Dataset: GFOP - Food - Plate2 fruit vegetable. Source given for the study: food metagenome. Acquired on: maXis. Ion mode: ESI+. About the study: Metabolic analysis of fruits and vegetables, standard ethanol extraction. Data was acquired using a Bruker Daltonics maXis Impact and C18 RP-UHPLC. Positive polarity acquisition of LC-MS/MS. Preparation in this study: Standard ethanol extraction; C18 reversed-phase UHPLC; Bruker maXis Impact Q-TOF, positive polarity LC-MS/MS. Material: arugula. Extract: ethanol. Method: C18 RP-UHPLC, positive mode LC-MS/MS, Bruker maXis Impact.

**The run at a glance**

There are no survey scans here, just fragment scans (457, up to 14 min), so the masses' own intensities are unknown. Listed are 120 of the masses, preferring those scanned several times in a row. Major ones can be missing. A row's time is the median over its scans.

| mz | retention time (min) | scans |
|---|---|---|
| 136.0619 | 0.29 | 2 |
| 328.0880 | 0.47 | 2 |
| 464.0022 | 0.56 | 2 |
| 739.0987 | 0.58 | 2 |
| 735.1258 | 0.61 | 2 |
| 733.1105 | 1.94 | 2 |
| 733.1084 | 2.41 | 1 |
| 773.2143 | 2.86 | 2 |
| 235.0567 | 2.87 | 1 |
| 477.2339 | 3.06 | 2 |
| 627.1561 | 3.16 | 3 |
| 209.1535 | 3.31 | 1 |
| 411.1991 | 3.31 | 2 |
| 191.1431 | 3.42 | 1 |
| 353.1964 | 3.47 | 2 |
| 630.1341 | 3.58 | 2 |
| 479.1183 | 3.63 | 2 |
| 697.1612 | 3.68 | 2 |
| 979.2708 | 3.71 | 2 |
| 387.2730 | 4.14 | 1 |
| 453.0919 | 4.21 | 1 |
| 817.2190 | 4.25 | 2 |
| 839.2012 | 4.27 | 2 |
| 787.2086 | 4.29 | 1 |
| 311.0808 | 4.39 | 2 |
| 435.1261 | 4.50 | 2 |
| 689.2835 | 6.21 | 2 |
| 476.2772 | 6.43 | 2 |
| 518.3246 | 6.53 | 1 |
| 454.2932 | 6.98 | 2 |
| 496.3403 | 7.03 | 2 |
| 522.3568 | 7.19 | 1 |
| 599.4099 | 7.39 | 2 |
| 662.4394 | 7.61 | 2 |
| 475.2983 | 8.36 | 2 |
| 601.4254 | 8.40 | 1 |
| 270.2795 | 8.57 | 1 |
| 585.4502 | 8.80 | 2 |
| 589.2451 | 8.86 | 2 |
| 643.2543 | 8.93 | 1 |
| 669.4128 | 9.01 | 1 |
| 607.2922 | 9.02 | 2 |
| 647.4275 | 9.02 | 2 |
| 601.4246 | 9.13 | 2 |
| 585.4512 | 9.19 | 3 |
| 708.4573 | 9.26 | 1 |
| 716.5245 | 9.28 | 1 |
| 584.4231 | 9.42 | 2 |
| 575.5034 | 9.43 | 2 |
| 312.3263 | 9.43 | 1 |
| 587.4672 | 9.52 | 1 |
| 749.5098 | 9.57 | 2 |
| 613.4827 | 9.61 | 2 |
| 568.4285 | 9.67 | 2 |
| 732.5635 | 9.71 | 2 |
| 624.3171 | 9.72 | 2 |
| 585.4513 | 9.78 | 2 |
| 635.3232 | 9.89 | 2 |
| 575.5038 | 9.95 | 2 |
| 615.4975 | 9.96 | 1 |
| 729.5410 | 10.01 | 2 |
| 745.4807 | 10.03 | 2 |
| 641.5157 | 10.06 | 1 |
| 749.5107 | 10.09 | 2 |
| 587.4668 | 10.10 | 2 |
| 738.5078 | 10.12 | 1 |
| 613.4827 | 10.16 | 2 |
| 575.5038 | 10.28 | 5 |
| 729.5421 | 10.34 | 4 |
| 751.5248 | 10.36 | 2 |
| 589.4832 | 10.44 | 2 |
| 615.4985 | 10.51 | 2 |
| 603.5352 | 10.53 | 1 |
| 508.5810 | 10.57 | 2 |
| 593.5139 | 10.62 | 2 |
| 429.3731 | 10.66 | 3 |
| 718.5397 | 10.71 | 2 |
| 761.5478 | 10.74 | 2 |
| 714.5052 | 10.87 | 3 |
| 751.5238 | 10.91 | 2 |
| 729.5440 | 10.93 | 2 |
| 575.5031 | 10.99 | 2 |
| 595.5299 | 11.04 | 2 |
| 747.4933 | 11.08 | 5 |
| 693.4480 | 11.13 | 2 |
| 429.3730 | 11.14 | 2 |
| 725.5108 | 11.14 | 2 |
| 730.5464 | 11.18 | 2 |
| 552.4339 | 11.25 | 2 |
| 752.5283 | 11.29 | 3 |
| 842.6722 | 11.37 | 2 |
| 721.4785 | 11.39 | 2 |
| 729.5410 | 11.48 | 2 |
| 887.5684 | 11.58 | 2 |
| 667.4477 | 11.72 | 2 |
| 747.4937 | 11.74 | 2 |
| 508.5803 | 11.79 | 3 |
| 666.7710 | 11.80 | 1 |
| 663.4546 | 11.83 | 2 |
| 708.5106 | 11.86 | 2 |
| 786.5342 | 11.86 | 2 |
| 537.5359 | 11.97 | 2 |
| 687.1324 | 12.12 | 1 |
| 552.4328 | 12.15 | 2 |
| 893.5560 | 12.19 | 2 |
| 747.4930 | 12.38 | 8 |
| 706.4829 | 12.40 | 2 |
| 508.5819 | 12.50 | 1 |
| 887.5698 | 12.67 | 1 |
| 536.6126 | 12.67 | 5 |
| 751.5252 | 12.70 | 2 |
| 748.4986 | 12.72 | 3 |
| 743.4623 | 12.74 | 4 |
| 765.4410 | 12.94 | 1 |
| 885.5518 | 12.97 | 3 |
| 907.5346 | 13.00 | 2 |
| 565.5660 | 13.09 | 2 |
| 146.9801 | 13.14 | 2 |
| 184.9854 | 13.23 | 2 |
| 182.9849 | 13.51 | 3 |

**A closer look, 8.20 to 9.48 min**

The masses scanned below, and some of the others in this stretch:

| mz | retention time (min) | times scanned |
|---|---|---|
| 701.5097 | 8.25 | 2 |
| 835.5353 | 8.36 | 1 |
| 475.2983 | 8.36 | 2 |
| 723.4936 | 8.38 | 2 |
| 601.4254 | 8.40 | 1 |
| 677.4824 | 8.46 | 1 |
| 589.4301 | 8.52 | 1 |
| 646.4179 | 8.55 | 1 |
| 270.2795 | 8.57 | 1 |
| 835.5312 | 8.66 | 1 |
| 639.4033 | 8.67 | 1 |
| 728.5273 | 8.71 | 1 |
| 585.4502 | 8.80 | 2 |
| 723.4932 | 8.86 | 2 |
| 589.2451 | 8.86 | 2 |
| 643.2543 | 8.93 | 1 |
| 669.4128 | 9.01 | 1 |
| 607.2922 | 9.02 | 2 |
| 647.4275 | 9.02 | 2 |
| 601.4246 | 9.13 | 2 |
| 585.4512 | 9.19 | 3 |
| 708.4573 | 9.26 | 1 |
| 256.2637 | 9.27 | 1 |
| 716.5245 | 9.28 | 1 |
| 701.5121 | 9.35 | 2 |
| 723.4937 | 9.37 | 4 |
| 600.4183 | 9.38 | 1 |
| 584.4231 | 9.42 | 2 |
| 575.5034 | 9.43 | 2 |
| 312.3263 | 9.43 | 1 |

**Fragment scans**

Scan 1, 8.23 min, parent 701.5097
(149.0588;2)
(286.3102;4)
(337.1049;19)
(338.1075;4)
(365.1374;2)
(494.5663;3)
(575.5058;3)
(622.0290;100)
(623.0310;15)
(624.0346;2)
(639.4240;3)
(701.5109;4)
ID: Composition C39H74O8P+; not identified further. A better scan would help confirm this. Much of the strong signal is not assigned to this ion.

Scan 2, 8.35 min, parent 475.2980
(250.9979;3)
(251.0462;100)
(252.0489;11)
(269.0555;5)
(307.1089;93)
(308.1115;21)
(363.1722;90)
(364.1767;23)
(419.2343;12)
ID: Likely formula C28H43O4P ([M+H]+, ion C28H44O4P+). Estimated probability 0.90. Class: Organic phosphoric acids and derivatives.
Fragment ions:
251.0462 C12H12O4P+
307.1089 C16H20O4P+
363.1722 C20H28O4P+
419.2343 C24H36O4P+ (loss of C4H8)

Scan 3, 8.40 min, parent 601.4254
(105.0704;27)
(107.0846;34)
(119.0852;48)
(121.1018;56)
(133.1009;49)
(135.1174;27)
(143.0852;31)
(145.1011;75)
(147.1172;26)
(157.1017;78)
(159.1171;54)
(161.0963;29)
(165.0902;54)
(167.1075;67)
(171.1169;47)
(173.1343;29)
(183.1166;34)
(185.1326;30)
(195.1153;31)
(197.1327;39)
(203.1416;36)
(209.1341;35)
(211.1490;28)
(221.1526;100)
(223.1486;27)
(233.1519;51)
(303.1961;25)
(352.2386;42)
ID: Composition C40H57O4+; not identified further. Estimated probability 1.00. Class: Prenol lipids.
Fragment ions:
105.0704 C8H9+
107.0846 C8H11+
119.0852 C9H11+
121.1018 C9H13+
133.1009 C10H13+
135.1174 C10H15+
143.0852 C11H11+
145.1011 C11H13+
147.1172 C11H15+
157.1017 C12H13+
159.1171 C12H15+
161.0963 C11H13O+
165.0902 C10H13O2+
167.1075 C10H15O2+
171.1169 C13H15+
183.1166 C14H15+
185.1326 C14H17+
197.1327 C15H17+
211.1490 C16H19+
223.1486 C17H19+
303.1961 C19H27O3+
352.2386 C24H32O2+•

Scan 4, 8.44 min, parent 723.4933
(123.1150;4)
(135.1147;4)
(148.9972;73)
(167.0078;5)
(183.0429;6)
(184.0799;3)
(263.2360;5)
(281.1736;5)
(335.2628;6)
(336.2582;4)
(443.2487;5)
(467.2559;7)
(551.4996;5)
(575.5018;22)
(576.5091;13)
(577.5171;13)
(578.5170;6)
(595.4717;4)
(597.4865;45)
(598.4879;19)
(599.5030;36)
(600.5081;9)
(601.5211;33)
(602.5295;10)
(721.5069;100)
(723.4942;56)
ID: Composition C39H73NaO8P+; not identified further. Estimated probability 0.91. Class: Glycerophospholipids.
Fragment ions:
148.9972 C2H7NaO4P+
167.0078 C2H9NaO5P+
263.2360 C18H31O+
551.4996 C33H68NaO4+
599.5030 C37H68NaO4+
723.4942 precursor

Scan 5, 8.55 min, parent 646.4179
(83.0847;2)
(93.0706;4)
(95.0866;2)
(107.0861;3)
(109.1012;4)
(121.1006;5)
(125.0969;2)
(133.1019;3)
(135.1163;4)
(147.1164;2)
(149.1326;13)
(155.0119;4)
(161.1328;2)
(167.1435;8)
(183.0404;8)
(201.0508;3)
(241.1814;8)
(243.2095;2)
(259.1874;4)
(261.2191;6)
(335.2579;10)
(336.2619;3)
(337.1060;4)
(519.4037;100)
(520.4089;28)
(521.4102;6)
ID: Low-mass fragments fit 167.1435 C11H19O+, 149.1326 C11H17+.

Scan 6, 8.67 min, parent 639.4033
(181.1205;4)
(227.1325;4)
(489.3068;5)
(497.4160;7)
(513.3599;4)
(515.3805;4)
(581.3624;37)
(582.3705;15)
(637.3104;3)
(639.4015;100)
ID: Tentative composition C40H56NaO5+. Another ion of the same compound would help confirm this.

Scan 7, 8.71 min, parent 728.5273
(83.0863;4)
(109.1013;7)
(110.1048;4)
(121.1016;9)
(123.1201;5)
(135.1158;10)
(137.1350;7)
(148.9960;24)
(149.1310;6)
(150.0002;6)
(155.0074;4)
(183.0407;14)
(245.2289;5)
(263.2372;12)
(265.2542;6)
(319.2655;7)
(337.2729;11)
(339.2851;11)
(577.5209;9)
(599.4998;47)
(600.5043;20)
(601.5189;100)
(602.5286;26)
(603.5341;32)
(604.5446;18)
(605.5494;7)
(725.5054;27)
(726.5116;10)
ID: Low-mass fragments fit 121.1016 C9H13+, 109.1013 C8H13+.

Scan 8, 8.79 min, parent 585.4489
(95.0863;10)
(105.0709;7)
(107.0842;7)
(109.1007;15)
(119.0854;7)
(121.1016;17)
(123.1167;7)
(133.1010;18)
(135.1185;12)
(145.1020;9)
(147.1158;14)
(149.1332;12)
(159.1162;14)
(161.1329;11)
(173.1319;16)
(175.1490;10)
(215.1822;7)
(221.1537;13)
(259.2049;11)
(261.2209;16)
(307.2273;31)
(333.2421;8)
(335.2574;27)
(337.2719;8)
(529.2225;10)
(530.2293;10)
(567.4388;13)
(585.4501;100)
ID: Tentative composition C37H61O5+.
Fragment ions:
95.0863 C7H11+
105.0709 C8H9+
109.1007 C8H13+
119.0854 C9H11+
121.1016 C9H13+
123.1167 C9H15+
133.1010 C10H13+
145.1020 C11H13+
149.1332 C11H17+
159.1162 C12H15+
161.1329 C12H17+
173.1319 C13H17+
175.1490 C13H19+
221.1537 C14H21O2+
259.2049 C18H27O+
261.2209 C18H29O+
307.2273 C19H31O3+
333.2421 C21H33O3+
335.2574 C21H35O3+
567.4388 C37H59O4+ (loss of H2O)
585.4501 precursor

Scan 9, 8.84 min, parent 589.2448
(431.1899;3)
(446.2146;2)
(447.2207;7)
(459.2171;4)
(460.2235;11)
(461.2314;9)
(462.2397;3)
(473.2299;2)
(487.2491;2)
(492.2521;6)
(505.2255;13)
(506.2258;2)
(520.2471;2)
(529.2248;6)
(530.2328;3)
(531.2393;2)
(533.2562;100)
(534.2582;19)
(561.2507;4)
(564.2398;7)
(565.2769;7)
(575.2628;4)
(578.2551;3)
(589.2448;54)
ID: Ranked ion formulas (unconfirmed): C29H42NaO9S+ 0.12.

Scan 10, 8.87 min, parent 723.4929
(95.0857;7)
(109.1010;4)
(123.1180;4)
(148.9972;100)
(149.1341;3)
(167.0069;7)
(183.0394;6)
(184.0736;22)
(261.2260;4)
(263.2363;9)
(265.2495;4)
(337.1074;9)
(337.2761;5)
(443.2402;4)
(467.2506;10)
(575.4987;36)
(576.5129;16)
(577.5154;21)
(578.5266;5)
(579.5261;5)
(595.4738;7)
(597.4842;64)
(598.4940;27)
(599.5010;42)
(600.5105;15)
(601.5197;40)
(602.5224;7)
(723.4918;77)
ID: Tentative composition C39H73NaO8P+. Another ion of the same compound would help confirm this. Estimated probability 0.69.
Fragment ions:
95.0857 C7H11+
148.9972 C2H7NaO4P+
263.2363 C18H31O+
265.2495 C16H34NaO+
576.5129 C37H68O4+•
577.5154 C35H70NaO4+
598.4940 C37H67NaO4+•
599.5010 C37H68NaO4+
723.4918 precursor

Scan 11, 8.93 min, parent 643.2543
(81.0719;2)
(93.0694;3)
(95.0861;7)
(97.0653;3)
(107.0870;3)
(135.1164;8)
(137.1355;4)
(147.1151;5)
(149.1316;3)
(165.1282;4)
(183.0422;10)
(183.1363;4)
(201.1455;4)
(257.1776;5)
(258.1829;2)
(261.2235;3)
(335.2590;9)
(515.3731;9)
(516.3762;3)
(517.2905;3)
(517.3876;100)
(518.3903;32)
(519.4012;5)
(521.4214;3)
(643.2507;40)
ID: Low-mass fragments fit 135.1164 C10H15+, 95.0861 C7H11+.

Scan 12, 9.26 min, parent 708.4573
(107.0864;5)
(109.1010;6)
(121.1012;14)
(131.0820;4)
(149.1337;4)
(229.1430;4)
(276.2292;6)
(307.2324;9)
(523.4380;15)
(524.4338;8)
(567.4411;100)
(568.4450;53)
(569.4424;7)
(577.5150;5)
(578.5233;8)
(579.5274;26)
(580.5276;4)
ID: [M+H]+ of PE 34:6, C39H66NO8P (rule-based lipid annotation).
Fragment ions:
107.0864 C8H11+
109.1010 C8H13+
121.1012 C9H13+
229.1430 C12H21O4+
567.4411 C37H59O4+

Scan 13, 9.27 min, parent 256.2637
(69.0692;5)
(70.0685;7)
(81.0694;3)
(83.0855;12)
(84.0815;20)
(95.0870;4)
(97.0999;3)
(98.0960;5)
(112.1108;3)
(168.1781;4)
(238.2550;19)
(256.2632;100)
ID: Likely formula C16H33NO ([M+H]+, ion C16H34NO+). Estimated probability 0.98.
Fragment ions:
69.0692 C5H9+
81.0694 C6H9+
83.0855 C6H11+
84.0815 C5H10N+
98.0960 C6H12N+
256.2632 precursor

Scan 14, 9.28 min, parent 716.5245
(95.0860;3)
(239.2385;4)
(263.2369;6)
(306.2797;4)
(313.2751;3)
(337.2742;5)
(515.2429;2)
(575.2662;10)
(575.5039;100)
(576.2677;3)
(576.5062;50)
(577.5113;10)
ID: [M+H]+ of PE 34:2, C39H74NO8P (rule-based lipid annotation).
Fragment ions:
263.2369 C18H31O+
306.2797 C20H36NO+
337.2742 C21H37O3+
575.5039 C37H67O4+

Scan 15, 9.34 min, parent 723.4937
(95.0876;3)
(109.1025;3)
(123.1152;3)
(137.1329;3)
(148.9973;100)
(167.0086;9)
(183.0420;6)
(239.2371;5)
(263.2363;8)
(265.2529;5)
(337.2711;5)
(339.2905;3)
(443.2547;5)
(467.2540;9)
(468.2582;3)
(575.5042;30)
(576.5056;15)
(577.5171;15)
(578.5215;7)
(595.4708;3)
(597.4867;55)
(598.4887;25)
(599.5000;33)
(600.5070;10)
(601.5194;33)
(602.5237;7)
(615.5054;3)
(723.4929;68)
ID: Likely formula C39H73O8P ([M+Na]+, ion C39H73NaO8P+). A better scan would help confirm this. Estimated probability 0.77.
Ranked candidates for C39H73O8P [M+Na]+:
1-palmitoyl-2-linoleoyl-glycero-3-phosphoethanol, CCCCCC=CCC=CCCCCCCCC(=O)OC(COC(=O)CCCCCCCCCCCCCCC)COP(=O)(O)OCC, p=0.22
CCCCCC=CCC=CCCCCCCCC(=O)OCC(COP(=O)(O)OCC)OC(=O)CCCCCCCCCCCCCCC, p=0.07
CCCCCCC=CCC=CCCCCCCCC(=O)OC(COC(=O)CCCCCCCCCCCCCC)COP(=O)(O)OCC, p=0.04
CCCCCC=CCC=CCCCCCCCC(=O)OC(COC(=O)C(C)CCCCCCCCCCCCC)COP(=O)(O)OCC, p=0.04
other, p=0.63
Fragment ions:
148.9973 C2H7NaO4P+
167.0086 C2H9NaO5P+
239.2371 C16H31O+
263.2363 C18H31O+
265.2529 C18H33O+
337.2711 C19H38NaO3+
467.2540 C23H41NaO6P+
575.5042 C37H67O4+
599.5000 C37H68NaO4+
723.4929 precursor

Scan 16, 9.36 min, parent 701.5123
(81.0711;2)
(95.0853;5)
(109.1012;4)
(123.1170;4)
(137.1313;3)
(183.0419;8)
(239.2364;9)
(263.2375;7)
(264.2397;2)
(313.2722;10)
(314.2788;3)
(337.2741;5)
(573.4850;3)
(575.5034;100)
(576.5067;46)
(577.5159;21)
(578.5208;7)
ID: [M+H]+ of C39H73O8P; a weak lead is 1-palmitoyl-2-linoleoyl-glycero-3-phosphoethanol, CCCCCC=CCC=CCCCCCCCC(=O)OC(COC(=O)CCCCCCCCCCCCCCC)COP(=O)(O)OCC or something close to it. Estimated probability 0.56. Class: Glycerophospholipids.
Fragment ions:
95.0853 C7H11+
123.1170 C9H15+
183.0419 C5H12O5P+
239.2364 C16H31O+
263.2375 C18H31O+
337.2741 C21H37O3+
575.5034 C37H67O4+

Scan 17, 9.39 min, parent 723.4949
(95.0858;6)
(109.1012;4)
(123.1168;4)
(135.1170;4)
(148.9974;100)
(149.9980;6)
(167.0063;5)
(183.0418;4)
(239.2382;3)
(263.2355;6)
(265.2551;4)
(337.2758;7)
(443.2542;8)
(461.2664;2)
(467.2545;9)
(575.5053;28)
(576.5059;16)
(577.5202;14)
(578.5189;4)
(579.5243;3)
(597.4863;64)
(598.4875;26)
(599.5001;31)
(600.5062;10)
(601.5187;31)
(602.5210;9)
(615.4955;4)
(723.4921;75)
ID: Likely formula C39H73O8P ([M+Na]+, ion C39H73NaO8P+). Estimated probability 0.83.
Fragment ions:
95.0858 C7H11+
135.1170 C10H15+
148.9974 C2H7NaO4P+
263.2355 C16H32NaO+
467.2545 C23H41NaO6P+
575.5053 C37H67O4+
577.5202 C37H69O4+
599.5001 C37H68NaO4+
601.5187 C37H70NaO4+
723.4921 precursor

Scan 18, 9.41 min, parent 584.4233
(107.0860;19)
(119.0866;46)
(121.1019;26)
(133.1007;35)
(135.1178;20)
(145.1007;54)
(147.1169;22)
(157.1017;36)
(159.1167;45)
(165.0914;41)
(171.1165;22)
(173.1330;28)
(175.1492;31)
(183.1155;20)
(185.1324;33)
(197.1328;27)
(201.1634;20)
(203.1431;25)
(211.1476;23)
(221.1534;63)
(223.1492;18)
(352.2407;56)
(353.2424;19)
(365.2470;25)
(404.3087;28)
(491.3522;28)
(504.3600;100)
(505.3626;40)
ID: Low-mass fragments fit 173.1330 C13H17+, 171.1165 C13H15+, 165.0914 C10H13O2+, 159.1167 C12H15+, 157.1017 C12H13+, 147.1169 C11H15+, 145.1007 C11H13+, 133.1007 C10H13+, 107.0860 C8H11+.

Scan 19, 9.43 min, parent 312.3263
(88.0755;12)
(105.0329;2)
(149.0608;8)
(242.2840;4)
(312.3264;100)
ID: Likely formula C20H41NO ([M+H]+, ion C20H42NO+). Estimated probability 0.92.
Ranked candidates for C20H41NO [M+H]+:
N-hexadecylbutanamide, CCCCCCCCCCCCCCCCNC(=O)CCC, p=0.06
4-hexadecylmorpholine, CCCCCCCCCCCCCCCCN1CCOCC1, p=0.04
N-hexadecyl-2-methylpropanamide, CCCCCCCCCCCCCCCCNC(=O)C(C)C, p=0.04
other, p=0.86
Fragment ions:
88.0755 C4H10NO+
242.2840 C16H36N+ (loss of C4H6O)
312.3264 precursor

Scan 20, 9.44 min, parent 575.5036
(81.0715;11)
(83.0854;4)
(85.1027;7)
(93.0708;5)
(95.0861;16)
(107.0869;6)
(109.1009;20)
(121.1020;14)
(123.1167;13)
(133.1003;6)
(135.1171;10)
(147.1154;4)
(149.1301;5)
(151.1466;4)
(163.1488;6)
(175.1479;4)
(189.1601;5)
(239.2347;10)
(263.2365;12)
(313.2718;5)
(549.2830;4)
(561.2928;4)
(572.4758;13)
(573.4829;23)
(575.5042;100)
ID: Tentative composition C37H67O4+. The call may need more than this one scan. Estimated probability 0.76.
Fragment ions:
83.0854 C6H11+
93.0708 C7H9+
95.0861 C7H11+
109.1009 C8H13+
121.1020 C9H13+
123.1167 C9H15+
133.1003 C10H13+
135.1171 C10H15+
163.1488 C12H19+
175.1479 C13H19+
263.2365 C18H31O+
575.5042 precursor

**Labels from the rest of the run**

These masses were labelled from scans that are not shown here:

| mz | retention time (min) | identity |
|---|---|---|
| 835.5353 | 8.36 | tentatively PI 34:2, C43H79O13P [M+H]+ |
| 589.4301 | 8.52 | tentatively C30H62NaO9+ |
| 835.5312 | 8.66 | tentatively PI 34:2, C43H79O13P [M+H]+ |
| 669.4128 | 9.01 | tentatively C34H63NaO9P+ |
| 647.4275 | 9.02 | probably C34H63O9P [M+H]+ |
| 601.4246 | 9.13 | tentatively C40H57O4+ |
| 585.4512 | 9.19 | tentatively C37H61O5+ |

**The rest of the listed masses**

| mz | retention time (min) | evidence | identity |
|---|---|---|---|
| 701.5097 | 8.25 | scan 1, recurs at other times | probably C39H74O8P+ (the spectrum may be mixed) (perhaps background, or a peak's tail) |
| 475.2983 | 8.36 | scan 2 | probably C28H43O4P [M+H]+ |
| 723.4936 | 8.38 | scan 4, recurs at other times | C39H73NaO8P+ (perhaps background, or a peak's tail) |
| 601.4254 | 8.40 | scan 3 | C40H57O4+ |
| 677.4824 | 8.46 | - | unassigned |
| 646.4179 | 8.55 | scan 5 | unassigned |
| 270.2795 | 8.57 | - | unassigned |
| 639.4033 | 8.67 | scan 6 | tentatively C40H56NaO5+ |
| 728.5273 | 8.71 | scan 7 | unassigned |
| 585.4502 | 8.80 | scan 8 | tentatively C37H61O5+ |
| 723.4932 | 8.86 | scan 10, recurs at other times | tentatively C39H73NaO8P+ (perhaps background, or a peak's tail) |
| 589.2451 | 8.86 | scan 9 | unassigned |
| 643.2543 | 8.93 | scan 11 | unassigned |
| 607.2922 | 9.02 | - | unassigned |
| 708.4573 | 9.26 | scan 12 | PE 34:6, C39H66NO8P [M+H]+ |
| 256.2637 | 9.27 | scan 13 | probably C16H33NO [M+H]+ |
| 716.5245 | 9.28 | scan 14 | PE 34:2, C39H74NO8P [M+H]+ |
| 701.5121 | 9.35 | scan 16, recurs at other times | tentatively 1-palmitoyl-2-linoleoyl-glycero-3-phosphoethanol or an isomer, C39H73O8P [M+H]+ (perhaps background, or a peak's tail) |
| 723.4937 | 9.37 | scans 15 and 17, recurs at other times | probably C39H73O8P [M+Na]+ (perhaps background, or a peak's tail) |
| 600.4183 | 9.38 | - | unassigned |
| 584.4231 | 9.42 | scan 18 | unassigned |
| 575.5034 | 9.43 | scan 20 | tentatively C37H67O4+ |
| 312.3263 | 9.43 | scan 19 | probably C20H41NO [M+H]+ |